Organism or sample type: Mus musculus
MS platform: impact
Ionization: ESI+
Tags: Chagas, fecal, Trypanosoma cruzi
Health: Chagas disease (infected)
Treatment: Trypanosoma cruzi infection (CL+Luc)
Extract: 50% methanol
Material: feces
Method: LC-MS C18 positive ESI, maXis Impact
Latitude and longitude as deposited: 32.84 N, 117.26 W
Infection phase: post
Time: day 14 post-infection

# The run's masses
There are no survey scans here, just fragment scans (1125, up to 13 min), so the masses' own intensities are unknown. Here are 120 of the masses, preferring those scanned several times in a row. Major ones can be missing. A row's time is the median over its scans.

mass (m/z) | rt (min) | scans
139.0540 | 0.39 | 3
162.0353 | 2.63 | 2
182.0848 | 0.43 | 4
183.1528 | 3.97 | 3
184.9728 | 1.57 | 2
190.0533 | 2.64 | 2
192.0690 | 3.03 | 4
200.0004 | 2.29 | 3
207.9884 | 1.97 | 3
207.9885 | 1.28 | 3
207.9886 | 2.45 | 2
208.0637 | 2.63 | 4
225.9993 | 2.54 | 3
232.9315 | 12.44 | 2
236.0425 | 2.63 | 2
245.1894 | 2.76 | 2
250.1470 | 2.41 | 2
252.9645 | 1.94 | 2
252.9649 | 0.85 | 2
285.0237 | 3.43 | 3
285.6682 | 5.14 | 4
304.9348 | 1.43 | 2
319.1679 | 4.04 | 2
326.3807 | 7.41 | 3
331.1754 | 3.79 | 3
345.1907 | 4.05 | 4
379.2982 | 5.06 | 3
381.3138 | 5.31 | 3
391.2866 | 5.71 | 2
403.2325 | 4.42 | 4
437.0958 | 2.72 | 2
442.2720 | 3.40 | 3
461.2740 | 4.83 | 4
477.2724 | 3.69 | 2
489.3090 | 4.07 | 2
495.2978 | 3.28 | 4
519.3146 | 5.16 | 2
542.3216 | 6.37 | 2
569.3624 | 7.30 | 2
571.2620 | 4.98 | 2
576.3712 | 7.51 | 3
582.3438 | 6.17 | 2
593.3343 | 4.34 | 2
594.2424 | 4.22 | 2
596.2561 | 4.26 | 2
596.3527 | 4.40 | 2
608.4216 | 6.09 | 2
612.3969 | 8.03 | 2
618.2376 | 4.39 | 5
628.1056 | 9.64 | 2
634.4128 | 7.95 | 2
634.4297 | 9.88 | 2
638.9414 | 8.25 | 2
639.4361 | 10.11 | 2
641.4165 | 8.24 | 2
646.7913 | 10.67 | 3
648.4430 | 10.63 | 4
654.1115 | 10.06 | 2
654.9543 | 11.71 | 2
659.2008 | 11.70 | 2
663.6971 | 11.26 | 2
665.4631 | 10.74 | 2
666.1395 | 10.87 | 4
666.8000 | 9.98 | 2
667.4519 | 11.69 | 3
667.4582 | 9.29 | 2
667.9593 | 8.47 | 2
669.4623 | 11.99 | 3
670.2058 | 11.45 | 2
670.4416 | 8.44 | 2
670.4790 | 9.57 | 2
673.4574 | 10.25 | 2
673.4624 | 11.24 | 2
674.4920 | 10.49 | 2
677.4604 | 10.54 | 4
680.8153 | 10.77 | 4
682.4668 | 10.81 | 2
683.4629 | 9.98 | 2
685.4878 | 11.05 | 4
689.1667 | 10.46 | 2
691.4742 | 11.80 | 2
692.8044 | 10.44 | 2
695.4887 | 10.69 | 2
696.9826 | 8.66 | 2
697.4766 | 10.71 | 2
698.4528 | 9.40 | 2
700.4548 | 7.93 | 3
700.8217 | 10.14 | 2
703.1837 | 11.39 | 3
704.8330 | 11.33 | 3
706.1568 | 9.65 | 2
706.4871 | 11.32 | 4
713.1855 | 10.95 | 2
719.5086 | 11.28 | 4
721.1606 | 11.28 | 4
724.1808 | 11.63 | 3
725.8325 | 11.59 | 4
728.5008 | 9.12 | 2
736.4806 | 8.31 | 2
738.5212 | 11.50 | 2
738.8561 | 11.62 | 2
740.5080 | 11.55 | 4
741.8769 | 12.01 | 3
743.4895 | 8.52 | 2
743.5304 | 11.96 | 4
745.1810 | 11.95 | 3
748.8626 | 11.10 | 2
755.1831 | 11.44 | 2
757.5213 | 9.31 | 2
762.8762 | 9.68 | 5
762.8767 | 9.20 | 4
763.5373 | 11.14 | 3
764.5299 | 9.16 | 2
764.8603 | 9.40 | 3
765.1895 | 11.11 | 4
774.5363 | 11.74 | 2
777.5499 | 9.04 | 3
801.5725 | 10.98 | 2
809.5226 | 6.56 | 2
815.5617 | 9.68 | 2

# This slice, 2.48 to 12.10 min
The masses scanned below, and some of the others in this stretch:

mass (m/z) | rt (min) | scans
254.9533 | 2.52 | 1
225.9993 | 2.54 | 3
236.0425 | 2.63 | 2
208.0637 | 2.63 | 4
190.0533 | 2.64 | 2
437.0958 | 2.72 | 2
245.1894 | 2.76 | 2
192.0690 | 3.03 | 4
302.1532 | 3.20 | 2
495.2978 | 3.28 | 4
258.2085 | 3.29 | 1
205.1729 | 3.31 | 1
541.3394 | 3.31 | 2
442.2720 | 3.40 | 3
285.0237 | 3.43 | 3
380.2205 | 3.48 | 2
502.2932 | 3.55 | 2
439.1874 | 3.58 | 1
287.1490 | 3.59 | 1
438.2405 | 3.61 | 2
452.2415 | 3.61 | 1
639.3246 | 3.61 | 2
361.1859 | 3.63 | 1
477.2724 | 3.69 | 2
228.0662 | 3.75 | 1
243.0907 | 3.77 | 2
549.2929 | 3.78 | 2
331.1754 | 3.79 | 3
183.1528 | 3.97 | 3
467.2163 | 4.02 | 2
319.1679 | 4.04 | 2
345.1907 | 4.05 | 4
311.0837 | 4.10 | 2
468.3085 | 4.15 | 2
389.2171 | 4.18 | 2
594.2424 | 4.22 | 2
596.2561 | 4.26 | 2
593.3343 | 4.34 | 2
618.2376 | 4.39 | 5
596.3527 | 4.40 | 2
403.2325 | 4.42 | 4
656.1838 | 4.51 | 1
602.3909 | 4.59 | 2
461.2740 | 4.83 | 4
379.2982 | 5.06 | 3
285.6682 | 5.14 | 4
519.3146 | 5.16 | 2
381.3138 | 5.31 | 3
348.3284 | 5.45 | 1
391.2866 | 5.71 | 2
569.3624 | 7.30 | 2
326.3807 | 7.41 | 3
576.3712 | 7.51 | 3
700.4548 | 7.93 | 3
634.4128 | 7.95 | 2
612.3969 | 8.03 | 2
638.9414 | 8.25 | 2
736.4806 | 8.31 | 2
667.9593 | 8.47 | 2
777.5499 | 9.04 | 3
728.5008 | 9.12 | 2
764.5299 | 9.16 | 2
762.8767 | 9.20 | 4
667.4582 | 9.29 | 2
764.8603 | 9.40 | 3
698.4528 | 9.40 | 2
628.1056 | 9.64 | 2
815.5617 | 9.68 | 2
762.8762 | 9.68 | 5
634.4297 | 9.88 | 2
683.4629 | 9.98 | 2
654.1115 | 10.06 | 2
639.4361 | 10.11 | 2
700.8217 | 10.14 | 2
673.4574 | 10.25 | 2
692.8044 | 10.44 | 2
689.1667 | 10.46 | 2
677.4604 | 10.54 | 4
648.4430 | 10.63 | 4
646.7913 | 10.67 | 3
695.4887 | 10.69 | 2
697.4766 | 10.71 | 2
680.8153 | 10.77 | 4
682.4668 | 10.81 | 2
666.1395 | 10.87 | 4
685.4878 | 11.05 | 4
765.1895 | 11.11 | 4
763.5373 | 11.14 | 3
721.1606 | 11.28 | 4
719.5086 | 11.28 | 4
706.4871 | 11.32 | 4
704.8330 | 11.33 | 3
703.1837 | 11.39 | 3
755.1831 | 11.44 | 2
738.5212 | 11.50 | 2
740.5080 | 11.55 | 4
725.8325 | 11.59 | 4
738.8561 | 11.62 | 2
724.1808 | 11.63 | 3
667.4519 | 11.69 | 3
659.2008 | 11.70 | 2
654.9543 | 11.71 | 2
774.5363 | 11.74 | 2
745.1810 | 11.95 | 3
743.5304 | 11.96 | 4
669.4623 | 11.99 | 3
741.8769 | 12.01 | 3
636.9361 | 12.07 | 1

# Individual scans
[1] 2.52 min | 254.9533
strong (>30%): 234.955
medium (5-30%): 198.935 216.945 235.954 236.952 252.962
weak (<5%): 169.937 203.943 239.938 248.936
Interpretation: Reads as inorganic or metal-containing ion. Confidence 0.80.

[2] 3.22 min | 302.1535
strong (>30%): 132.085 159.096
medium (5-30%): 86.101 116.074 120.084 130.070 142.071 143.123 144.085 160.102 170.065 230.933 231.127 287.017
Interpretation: Best ion formula, uncertain: C16H20N3O3+. This scan alone may not settle the call. Much of the strong signal is not assigned to this ion.

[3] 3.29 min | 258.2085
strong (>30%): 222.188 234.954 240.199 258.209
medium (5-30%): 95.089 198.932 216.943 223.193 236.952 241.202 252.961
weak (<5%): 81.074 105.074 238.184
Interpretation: C14H28NO3+; most likely C14H27NO3 as [M+H]+. No structure assigned. This scan alone may not settle the call. Confidence 0.87.
Annotated peaks: 258.209: C14H28NO3+ precursor; 240.199: C14H26NO2+ (H2O lost); 222.188: C14H24NO+ (2 H2O lost)

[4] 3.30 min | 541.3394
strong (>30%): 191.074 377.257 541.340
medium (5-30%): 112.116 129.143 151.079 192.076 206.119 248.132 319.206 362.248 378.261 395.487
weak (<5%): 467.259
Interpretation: C30H45N4O5+; most likely C30H44N4O5 as [M+H]+. No structure assigned. Confidence 0.86.
Annotated peaks: 541.340: C30H45N4O5+ precursor; 467.259: C27H35N2O5+ (C3H10N2 lost); 377.257: C20H33N4O3+; 206.119: C12H16NO2+

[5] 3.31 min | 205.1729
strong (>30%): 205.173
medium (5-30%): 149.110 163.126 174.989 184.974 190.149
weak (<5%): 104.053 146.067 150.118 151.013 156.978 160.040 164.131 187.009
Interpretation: Neutral losses: C3H6 to 163.126, C4H8 to 149.110.

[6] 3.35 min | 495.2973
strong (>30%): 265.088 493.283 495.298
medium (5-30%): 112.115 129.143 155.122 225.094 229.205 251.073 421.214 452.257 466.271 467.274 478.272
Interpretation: Best ion formula, uncertain: C28H39N4O4+. This scan alone may not settle the call. Confidence 0.71.
Possible structures for C28H38N4O4 [M+H]+ (probability): O=C1CC2NCCCNCCCCN(CCCN1)C(=O)CCc1ccc(O)c(c1)Oc1ccc2cc1 (in silico) (11%); something else (89%)
Annotated peaks: 495.298: C28H39N4O4+ precursor; 478.272: C28H36N3O4+ (NH3 lost); 466.271: C27H36N3O4+ (CH3N lost); 452.257: C26H34N3O4+ (C2H5N lost); 421.214: C25H29N2O4+ (C3H10N2 lost); 265.088: C17H13O3+; 251.073: C16H11O3+; 225.094: C15H13O2+

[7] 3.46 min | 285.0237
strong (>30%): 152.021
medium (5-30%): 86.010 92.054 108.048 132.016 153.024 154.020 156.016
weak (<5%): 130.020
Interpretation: Best ion formula, uncertain: C10H10ClN4O2S+.

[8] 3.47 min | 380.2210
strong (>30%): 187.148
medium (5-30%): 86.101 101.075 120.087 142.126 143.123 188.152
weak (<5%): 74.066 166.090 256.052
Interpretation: C19H30N3O5+; most likely C19H29N3O5 as [M+H]+. No structure assigned. Confidence 0.92. Likely class: Polypeptides.
Possible structures for C19H29N3O5 [M+H]+ (probability): Thr-Leu-Phe, CC(C)CC(NC(=O)C(N)C(C)O)C(=O)NC(Cc1ccccc1)C(=O)O (12%); Thr-Ile-Phe, CCC(C)C(NC(=O)C(N)C(C)O)C(=O)NC(Cc1ccccc1)C(=O)O (11%); something else (77%)
Annotated peaks: 187.148: C14H19+

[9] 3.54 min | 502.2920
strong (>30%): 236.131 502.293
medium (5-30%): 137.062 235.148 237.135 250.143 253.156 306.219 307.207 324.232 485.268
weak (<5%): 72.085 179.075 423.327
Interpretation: Best ion formula, uncertain: C27H40N3O6+. Confidence 0.60.
Possible structures for C27H39N3O6 [M+H]+ (probability): COc1cc(CCC(=O)NCCCN(CCCCN)C(=O)CCc2ccc(O)c(OC)c2)ccc1O (in silico) (9%); COc1cc(CCC(=O)NCCCCNCCCNC(=O)CCc2ccc(O)c(OC)c2)ccc1O (in silico) (4%); something else (87%)
Annotated peaks: 502.293: C27H40N3O6+ precursor; 485.268: C27H37N2O6+ (NH3 lost); 307.207: C22H27O+; 306.219: C17H28N3O2+; 253.156: C13H21N2O3+; 236.131: C13H18NO3+; 235.148: C18H19+

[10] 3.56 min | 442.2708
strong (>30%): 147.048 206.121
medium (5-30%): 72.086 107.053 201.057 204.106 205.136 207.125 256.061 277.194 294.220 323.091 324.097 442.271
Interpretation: C25H36N3O4+; most likely C25H35N3O4 as [M+H]+. No structure assigned. This scan alone may not settle the call. Confidence 0.75.
Possible structures for C25H35N3O4 [M+H]+ (probability): NCCCCN(CCCNC(=O)CCc1ccc(O)cc1)C(=O)CCc1ccc(O)cc1 (in silico) (9%); O=C(CCc1ccc(O)cc1)NCCCCNCCCNC(=O)CCc1ccc(O)cc1 (in silico) (4%); something else (87%)
Annotated peaks: 442.271: C25H36N3O4+ precursor; 294.220: C16H28N3O2+; 256.061: C14H10NO4+; 206.121: C12H16NO2+; 205.136: C12H17N2O+; 201.057: C12H9O3+

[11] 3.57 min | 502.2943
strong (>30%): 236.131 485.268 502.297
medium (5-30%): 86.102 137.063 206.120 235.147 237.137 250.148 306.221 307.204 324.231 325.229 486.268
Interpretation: C27H40N3O6+; most likely C27H39N3O6 as [M+H]+. No structure assigned. Confidence 0.77.
Possible structures for C27H39N3O6 [M+H]+ (probability): COc1cc(CCC(=O)NCCCCNCCCNC(=O)CCc2ccc(O)c(OC)c2)ccc1O (in silico) (7%); COc1cc(CCC(=O)NCCCCN(CCCN)C(=O)CCc2ccc(O)c(OC)c2)ccc1O (in silico) (4%); COc1ccc(CCC(=O)NCCCCNCCCNC(=O)CCc2ccc(OC)c(O)c2)cc1O (in silico) (3%); something else (86%)
Annotated peaks: 502.297: C27H40N3O6+ precursor; 485.268: C27H37N2O6+ (NH3 lost); 325.229: C21H29N2O+; 324.231: C17H30N3O3+; 307.204: C17H27N2O3+; 236.131: C13H18NO3+; 235.147: C13H19N2O2+; 206.120: C12H16NO2+

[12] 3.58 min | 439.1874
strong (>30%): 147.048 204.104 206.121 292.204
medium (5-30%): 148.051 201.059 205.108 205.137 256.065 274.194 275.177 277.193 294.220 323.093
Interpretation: Best ion formula, uncertain: C24H27N2O6+. This scan alone may not settle the call. Much of the strong signal is not assigned to this ion.

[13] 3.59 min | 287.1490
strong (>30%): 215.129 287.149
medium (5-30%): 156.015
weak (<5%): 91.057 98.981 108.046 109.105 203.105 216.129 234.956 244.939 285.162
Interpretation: C12H24NaO6+; most likely C12H24O6 as [M+Na]+. No structure assigned. Confidence 0.86. Likely class: Carboxylic acids and derivatives.
Possible structures for C12H24O6 [M+Na]+ (probability): 3-[2-[2-(2-propoxyethoxy)ethoxy]ethoxy]propanoic acid, CCCOCCOCCOCCOCCC(=O)O (49%); CC(C)OCCOCCOCCOCCC(=O)O (3%); CC(O)COC(C)COC(C)COC(C)C(=O)O (in silico) (3%); something else (45%)
Annotated peaks: 287.149: C12H24NaO6+ precursor; 215.129: C11H19O4+

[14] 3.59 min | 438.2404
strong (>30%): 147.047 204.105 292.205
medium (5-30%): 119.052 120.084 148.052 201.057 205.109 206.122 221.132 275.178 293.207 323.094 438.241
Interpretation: The ion is C25H32N3O4+. This scan alone may not settle the call. Much of the strong signal is not assigned to this ion.

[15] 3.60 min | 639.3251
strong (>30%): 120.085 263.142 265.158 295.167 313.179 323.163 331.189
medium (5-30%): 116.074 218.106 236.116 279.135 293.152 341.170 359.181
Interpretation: Best ion formula, uncertain: C30H47N4O11+. Confidence 0.64.
Possible structures for C30H46N4O11 [M+H]+ (probability): CC(C)CC(NC(=O)C(NCC(=O)C(O)C(O)C(O)CO)C(C)O)C(=O)NC(Cc1ccccc1)C(=O)N1CCCC1C(=O)O (in silico) (14%); something else (86%)
Annotated peaks: 331.189: C15H27N2O6+; 323.163: C16H23N2O5+; 295.167: C15H23N2O4+; 293.152: C15H21N2O4+; 279.135: C14H19N2O4+

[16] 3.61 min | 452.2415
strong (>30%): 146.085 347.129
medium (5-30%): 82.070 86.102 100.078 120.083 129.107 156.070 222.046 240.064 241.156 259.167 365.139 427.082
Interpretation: C22H34N3O7+; most likely C22H33N3O7 as [M+H]+. No structure assigned. Confidence 0.83. Likely class: Carboxylic acids and derivatives. This scan alone may not settle the call.
Annotated peaks: 365.139: C17H21N2O7+ (C5H13N lost); 259.167: C12H23N2O4+; 241.156: C12H21N2O3+; 240.064: C9H10N3O5+; 120.083: C8H10N+

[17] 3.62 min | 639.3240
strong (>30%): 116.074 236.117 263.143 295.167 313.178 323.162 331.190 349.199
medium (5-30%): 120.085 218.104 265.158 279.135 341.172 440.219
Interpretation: Best ion formula, uncertain: C30H47N4O11+. Confidence 0.64.
Possible structures for C30H46N4O11 [M+H]+ (probability): CC(C)CC(NC(=O)C(NCC(=O)C(O)C(O)C(O)CO)C(C)O)C(=O)NC(Cc1ccccc1)C(=O)N1CCCC1C(=O)O (in silico) (14%); something else (86%)
Annotated peaks: 341.172: C16H25N2O6+; 323.162: C16H23N2O5+; 313.178: C15H25N2O5+; 295.167: C15H23N2O4+; 279.135: C14H19N2O4+; 265.158: C14H21N2O3+; 218.104: C9H16NO5+

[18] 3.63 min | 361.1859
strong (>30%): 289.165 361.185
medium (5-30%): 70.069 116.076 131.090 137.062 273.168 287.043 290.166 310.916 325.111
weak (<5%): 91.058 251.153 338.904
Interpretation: Tentative formulas, best first: C21H29O3S+, score 0.12.

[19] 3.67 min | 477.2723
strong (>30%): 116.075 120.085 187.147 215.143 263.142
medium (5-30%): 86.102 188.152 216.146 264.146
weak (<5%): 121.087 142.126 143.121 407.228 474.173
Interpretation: C24H37N4O6+; most likely C24H36N4O6 as [M+H]+. No structure assigned.

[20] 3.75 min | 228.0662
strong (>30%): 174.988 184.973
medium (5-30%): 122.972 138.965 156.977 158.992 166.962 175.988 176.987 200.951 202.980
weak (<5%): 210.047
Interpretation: Best ion formula, uncertain: C11H11NNaO3+. Another ion of the same compound would help confirm this. Much of the strong signal is not assigned to this ion.

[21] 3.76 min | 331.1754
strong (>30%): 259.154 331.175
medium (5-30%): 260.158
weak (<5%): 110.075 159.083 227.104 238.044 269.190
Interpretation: Tentative formulas, best first: C20H27O2S+, score 0.09.

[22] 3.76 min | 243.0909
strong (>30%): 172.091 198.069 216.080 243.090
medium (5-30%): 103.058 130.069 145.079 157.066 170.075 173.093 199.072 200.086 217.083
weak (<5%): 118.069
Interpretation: [M+H]+ of C12H10N4O2, probably lumichrome, Cc1cc2nc3[nH]c(=O)[nH]c(=O)c3nc2cc1C. Much of the strong signal is not assigned to this ion.

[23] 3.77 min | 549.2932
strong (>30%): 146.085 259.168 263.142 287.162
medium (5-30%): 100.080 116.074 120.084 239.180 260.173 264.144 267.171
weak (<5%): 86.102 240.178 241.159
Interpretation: Best ion formula, uncertain: C27H41N4O8+. Confidence 0.63.
Annotated peaks: 287.162: C13H23N2O5+; 267.171: C14H23N2O3+; 259.168: C12H23N2O4+; 241.159: C17H21O+; 240.178: C17H22N+; 239.180: C18H23+

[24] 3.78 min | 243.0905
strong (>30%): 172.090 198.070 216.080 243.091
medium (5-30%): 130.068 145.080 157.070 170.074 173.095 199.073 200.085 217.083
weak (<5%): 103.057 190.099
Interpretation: [M+H]+ of C12H10N4O2, probably lumichrome, Cc1cc2nc3[nH]c(=O)[nH]c(=O)c3nc2cc1C. Much of the strong signal is not assigned to this ion.

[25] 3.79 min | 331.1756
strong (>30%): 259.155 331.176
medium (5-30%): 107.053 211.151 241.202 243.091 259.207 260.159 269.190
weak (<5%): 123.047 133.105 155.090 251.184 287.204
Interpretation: Tentative formulas, best first: C20H27O2S+, score 0.24.

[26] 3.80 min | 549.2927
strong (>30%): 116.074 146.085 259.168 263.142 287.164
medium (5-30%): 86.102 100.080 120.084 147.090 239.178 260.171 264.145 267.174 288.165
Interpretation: Best ion formula, uncertain: C27H41N4O8+. Confidence 0.63.
Annotated peaks: 259.168: C12H23N2O4+; 239.178: C13H23N2O2+

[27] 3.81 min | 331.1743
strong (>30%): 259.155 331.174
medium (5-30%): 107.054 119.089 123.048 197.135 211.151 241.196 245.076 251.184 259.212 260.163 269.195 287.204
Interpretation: Tentative formulas, best first: C20H27O2S+, score 0.22.

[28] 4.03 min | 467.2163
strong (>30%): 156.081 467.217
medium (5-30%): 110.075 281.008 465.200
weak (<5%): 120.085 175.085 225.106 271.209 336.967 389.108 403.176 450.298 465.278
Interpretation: Best ion formula, uncertain: C24H32N2NaO6+. Another ion of the same compound would help confirm this. Confidence 0.66.
Annotated peaks: 467.217: C24H32N2NaO6+ precursor; 271.209: C19H27O+; 175.085: C8H12N2NaO+

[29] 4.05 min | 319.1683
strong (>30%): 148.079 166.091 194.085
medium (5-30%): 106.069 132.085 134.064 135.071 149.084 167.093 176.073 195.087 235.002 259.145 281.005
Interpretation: The ion is C17H23N2O4+. This scan alone may not settle the call. Much of the strong signal is not assigned to this ion.

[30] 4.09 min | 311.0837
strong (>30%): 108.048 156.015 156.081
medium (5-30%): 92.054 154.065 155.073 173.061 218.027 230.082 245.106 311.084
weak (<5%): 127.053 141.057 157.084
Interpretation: [M+H]+ of C12H14N4O4S, probably Sulfadimethoxine, COc1cc(NS(=O)(=O)c2ccc(N)cc2)nc(OC)n1. Confidence 0.79. Likely class: Benzene and substituted derivatives.
Possible structures for C12H14N4O4S [M+H]+ (probability): Sulfadimethoxine, COc1cc(NS(=O)(=O)c2ccc(N)cc2)nc(OC)n1 (79%); sulphamoprine, COc1cc(OC)nc(NS(=O)(=O)c2ccc(N)cc2)n1 (9%); Sulfadoxine, COc1ncnc(NS(=O)(=O)c2ccc(N)cc2)c1OC (5%); something else (7%)
Annotated peaks: 311.084: C12H15N4O4S+ precursor; 245.106: C12H13N4O2+ (H2O2S lost); 156.081: C11H10N+; 108.048: C3H10NOS+; 92.054: C3H10NS+

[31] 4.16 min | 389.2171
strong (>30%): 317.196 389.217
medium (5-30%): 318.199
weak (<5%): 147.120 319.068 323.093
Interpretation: C17H34NaO8+; most likely C17H34O8 as [M+Na]+. No structure assigned. This scan alone may not settle the call. Confidence 0.76.
Possible structures for C17H34O8 [M+Na]+ (probability): CCCCOCCOCCOCCOCCOCCOCCC(=O)O (23%); something else (77%)

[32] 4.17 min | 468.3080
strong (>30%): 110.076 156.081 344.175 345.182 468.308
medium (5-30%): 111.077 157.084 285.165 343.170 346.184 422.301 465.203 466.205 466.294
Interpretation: Best ion formula, uncertain: C24H42N3O6+. This scan alone may not settle the call.

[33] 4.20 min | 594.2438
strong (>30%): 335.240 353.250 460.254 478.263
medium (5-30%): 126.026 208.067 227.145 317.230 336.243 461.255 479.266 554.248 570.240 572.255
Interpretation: C26H44NO10S2+; most likely C26H43NO10S2 as [M+H]+. No structure assigned. Confidence 0.83. Likely class: Steroids and steroid derivatives.
Possible structures for C26H43NO10S2 [M+H]+ (probability): CC(CCC(=O)NCCS(=O)(=O)O)C1CCC2C3C(=O)CC4CC(OS(=O)(=O)O)CCC4(C)C3CC(O)C12C (in silico) (4%); CC(CCC(=O)NCCS(=O)(=O)O)C1CCC2C3C(OS(=O)(=O)O)CC4CC(=O)CCC4(C)C3CC(O)C12C (in silico) (3%); CC(CCC(=O)NCCS(=O)(=O)O)C1CCC2C3C(O)CC4CC(=O)CCC4(C)C3CC(OS(=O)(=O)O)C12C (in silico) (3%); something else (90%)
Annotated peaks: 227.145: C16H19O+; 208.067: C7H14NO4S+

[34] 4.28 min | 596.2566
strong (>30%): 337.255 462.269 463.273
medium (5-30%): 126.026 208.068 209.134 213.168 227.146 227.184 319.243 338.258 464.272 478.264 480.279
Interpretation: Tentatively 3-Sulfocholyltaurine, CC(CCC(=O)NCCS(=O)(=O)O)C1CCC2C3C(O)CC4CC(OS(=O)(=O)O)CCC4(C)C3CC(O)C12C or a related isomer (C26H45NO10S2, [M+H]+). Confidence 0.52. Likely class: Steroids and steroid derivatives.
Possible structures for C26H45NO10S2 [M+H]+ (probability): 3-Sulfocholyltaurine, CC(CCC(=O)NCCS(=O)(=O)O)C1CCC2C3C(O)CC4CC(OS(=O)(=O)O)CCC4(C)C3CC(O)C12C (40%); CC(CCC(=O)NCCS(=O)(=O)O)C1CCC2C3C(OS(=O)(=O)O)CC4CC(O)CCC4(C)C3CC(O)C12C (13%); CC(CCC(=O)NCCS(=O)(=O)O)C1CCC2C3C(OS(=O)(=O)O)C(O)C4CC(O)CCC4(C)C3CCC12C (6%); something else (41%)
Annotated peaks: 319.243: C24H31+; 227.184: C14H27S+; 213.168: C13H25S+; 209.134: C16H17+

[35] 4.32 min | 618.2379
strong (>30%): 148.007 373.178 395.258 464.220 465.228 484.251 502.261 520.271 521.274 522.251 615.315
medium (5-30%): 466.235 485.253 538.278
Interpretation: C26H45NNaO10S2+; most likely C26H45NO10S2 as [M+Na]+. No structure assigned. Confidence 0.86. Likely class: Steroids and steroid derivatives. This scan alone may not settle the call.
Annotated peaks: 522.251: C25H41NNaO7S+ (CH4O3S lost); 466.235: C21H40NO6S2+; 465.228: C23H38NaO6S+; 464.220: C21H38NO6S2+; 148.007: C4H6NO3S+

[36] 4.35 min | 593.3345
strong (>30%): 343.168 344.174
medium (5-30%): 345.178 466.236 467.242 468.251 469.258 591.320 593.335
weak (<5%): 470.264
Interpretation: C33H45N4O6+; most likely C33H44N4O6 as [M+H]+. No structure assigned. Confidence 0.88. Likely class: Tetrapyrroles and derivatives.
Possible structures for C33H44N4O6 [M+H]+ (probability): CCC1=C(C)C(=O)NC1CC1=NC(=Cc2[nH]c(CC3NC(=O)C(CC)C3C)c(C)c2CCC(=O)O)C(CCC(=O)O)=C1C (in silico) (12%); CCC=C(C)C(Cc1[nH]c(C=C2N=C(CC3NC(=O)C(C)=C3CC)C(C)=C2CCC(=O)O)c(CCC(=O)O)c1C)NC=O (4%); something else (84%)
Annotated peaks: 593.335: C33H45N4O6+ precursor; 469.258: C28H37O6+; 468.251: C26H34N3O5+; 467.242: C28H35O6+; 466.236: C26H32N3O5+

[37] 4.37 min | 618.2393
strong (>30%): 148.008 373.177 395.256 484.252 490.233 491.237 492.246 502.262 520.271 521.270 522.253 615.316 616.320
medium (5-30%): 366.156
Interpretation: C26H45NNaO10S2+; most likely C26H45NO10S2 as [M+Na]+. No structure assigned. Confidence 0.92. Likely class: Steroids and steroid derivatives.
Annotated peaks: 520.271: C26H43NNaO6S+ (H2O4S lost); 148.008: C4H6NO3S+

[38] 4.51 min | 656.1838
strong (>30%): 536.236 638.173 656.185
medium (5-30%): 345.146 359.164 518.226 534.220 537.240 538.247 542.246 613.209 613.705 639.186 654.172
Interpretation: Tentative formulas, best first: C29H38NO12S2+, score 0.09. Neutral losses: H2O to 638.173.

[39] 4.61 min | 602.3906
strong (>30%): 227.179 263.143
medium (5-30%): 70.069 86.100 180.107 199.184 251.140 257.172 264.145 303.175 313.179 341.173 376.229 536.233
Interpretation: C32H52N5O6+; most likely C32H51N5O6 as [M+H]+. No structure assigned. Confidence 0.90. Likely class: Polypeptides.
Possible structures for C32H51N5O6 [M+H]+ (probability): CCC(C)C(N)C(=O)NC(C(=O)NC(C(=O)N1CCCC1C(=O)NC(Cc1ccccc1)C(=O)O)C(C)CC)C(C)CC (in silico) (11%); something else (89%)
Annotated peaks: 376.229: C20H30N3O4+; 341.173: C16H25N2O6+; 303.175: C22H23O+; 251.140: C13H19N2O3+; 227.179: C17H23+

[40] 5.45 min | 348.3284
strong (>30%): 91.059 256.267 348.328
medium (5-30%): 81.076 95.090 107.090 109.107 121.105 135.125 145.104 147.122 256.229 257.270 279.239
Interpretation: Best ion formula, uncertain: C23H42NO+. This scan alone may not settle the call.

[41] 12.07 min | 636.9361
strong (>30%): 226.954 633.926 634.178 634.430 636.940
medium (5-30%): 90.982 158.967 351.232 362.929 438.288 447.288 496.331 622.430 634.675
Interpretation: Reads as inorganic or metal-containing ion. This scan alone may not settle the call. Confidence 0.59.

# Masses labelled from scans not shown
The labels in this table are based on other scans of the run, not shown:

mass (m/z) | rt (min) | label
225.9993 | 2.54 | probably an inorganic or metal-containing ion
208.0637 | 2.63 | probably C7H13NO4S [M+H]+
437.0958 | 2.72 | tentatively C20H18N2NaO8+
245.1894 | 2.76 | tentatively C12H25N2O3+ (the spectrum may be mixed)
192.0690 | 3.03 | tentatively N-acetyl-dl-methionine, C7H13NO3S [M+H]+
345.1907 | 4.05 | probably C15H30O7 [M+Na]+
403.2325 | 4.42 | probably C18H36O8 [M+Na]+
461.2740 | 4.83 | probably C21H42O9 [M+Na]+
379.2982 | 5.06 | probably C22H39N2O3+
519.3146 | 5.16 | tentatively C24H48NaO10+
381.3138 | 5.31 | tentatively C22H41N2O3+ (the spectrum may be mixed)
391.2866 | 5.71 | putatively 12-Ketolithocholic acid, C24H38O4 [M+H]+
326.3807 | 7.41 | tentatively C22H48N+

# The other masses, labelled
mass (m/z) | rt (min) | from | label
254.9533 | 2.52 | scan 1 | probably an inorganic or metal-containing ion
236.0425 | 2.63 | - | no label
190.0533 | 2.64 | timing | probably [M+H-H2O]+ of the molecule that gives 208.0637 (C7H13NO4S)
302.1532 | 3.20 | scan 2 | tentatively C16H20N3O3+ (the spectrum may be mixed)
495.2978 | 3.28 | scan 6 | tentatively C28H39N4O4+
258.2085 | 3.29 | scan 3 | probably C14H27NO3 [M+H]+
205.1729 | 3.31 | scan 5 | no label
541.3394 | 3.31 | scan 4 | probably C30H44N4O5 [M+H]+
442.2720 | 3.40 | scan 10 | probably C25H35N3O4 [M+H]+
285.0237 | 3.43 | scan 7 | tentatively C10H10ClN4O2S+
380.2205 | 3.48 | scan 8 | probably C19H29N3O5 [M+H]+
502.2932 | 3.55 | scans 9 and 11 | probably C27H39N3O6 [M+H]+
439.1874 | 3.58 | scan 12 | tentatively C24H27N2O6+ (the spectrum may be mixed)
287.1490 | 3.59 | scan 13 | probably C12H24O6 [M+Na]+
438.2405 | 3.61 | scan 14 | probably C25H32N3O4+ (the spectrum may be mixed)
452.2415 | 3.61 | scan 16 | probably C22H33N3O7 [M+H]+
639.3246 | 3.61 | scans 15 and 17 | tentatively C30H47N4O11+
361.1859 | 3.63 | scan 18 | no label
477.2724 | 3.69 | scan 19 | probably C24H36N4O6 [M+H]+
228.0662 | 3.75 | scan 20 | tentatively C11H11NNaO3+ (the spectrum may be mixed)
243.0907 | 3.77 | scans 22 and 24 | likely lumichrome, C12H10N4O2 [M+H]+ (the spectrum may be mixed)
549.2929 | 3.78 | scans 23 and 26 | tentatively C27H41N4O8+
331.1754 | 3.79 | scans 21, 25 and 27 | no label
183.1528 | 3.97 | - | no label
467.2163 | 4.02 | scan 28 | tentatively C24H32N2NaO6+
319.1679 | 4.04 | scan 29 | probably C17H23N2O4+ (the spectrum may be mixed)
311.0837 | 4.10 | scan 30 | likely Sulfadimethoxine, C12H14N4O4S [M+H]+, often an added standard
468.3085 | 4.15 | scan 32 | tentatively C24H42N3O6+
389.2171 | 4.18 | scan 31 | probably C17H34O8 [M+Na]+
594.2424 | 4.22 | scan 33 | probably C26H43NO10S2 [M+H]+
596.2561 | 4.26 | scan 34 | tentatively 3-Sulfocholyltaurine or an isomer, C26H45NO10S2 [M+H]+
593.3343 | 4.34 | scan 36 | probably C33H44N4O6 [M+H]+
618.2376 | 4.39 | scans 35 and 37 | probably C26H45NO10S2 [M+Na]+
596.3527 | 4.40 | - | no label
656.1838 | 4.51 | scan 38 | no label
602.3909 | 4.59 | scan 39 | probably C32H51N5O6 [M+H]+
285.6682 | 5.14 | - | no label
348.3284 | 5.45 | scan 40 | tentatively C23H42NO+
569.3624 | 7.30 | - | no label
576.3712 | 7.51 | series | probably a PEG-type polymer or detergent, one of a series with steps of C2H4O
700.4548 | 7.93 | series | probably a PEG-type polymer or detergent, one of a series with steps of C2H4O
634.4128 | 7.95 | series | probably a PEG-type polymer or detergent, one of a series with steps of C2H4O
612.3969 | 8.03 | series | probably a PEG-type polymer or detergent, one of a series with steps of C2H4O
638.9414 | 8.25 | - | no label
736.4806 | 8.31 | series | probably a PEG-type polymer or detergent, one of a series with steps of C2H4O
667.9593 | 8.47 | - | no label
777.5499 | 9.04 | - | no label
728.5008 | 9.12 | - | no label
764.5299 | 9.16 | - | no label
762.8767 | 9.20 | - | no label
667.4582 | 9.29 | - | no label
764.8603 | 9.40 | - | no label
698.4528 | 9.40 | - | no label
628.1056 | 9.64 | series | probably a PEG-type polymer or detergent, one of a series with steps of C2H4O
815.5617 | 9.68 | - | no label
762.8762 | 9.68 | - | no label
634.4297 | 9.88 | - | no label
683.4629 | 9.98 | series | probably a PEG-type polymer or detergent, one of a series with steps of C2H4O
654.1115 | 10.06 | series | probably a PEG-type polymer or detergent, one of a series with steps of C2H4O
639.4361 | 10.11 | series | probably a PEG-type polymer or detergent, one of a series with steps of C2H4O
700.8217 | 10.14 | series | probably a PEG-type polymer or detergent, one of a series with steps of C2H4O
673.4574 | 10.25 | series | probably a PEG-type polymer or detergent, one of a series with steps of C2H4O
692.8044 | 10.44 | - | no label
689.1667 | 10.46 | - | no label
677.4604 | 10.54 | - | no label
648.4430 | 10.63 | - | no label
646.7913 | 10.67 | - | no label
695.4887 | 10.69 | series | probably a PEG-type polymer or detergent, one of a series with steps of C2H4O
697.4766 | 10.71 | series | probably a PEG-type polymer or detergent, one of a series with steps of C2H4O
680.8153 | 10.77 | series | probably a PEG-type polymer or detergent, one of a series with steps of C2H4O
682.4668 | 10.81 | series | probably a PEG-type polymer or detergent, one of a series with steps of C2H4O
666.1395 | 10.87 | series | probably a PEG-type polymer or detergent, one of a series with steps of C2H4O
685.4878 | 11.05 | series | probably a PEG-type polymer or detergent, one of a series with steps of C2H4O
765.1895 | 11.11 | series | probably a PEG-type polymer or detergent, one of a series with steps of C2H4O
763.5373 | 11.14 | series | probably a PEG-type polymer or detergent, one of a series with steps of C2H4O
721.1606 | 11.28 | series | probably a PEG-type polymer or detergent, one of a series with steps of C2H4O
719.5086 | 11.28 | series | probably a PEG-type polymer or detergent, one of a series with steps of C2H4O
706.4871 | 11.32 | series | probably a PEG-type polymer or detergent, one of a series with steps of C2H4O
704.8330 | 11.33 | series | probably a PEG-type polymer or detergent, one of a series with steps of C2H4O
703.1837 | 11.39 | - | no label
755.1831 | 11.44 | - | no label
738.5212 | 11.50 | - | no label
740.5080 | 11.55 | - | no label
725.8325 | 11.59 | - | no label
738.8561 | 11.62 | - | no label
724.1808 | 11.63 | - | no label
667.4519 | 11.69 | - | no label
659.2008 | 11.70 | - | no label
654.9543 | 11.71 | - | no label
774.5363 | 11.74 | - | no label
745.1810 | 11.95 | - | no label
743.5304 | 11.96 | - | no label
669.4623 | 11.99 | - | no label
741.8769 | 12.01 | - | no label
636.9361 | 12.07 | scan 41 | probably an inorganic or metal-containing ion

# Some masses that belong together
- At 2.63 min, 2 masses probably come from one molecule, C7H13NO4S: 208.0637 [M+H]+ and 190.0533 [M+H-H2O]+.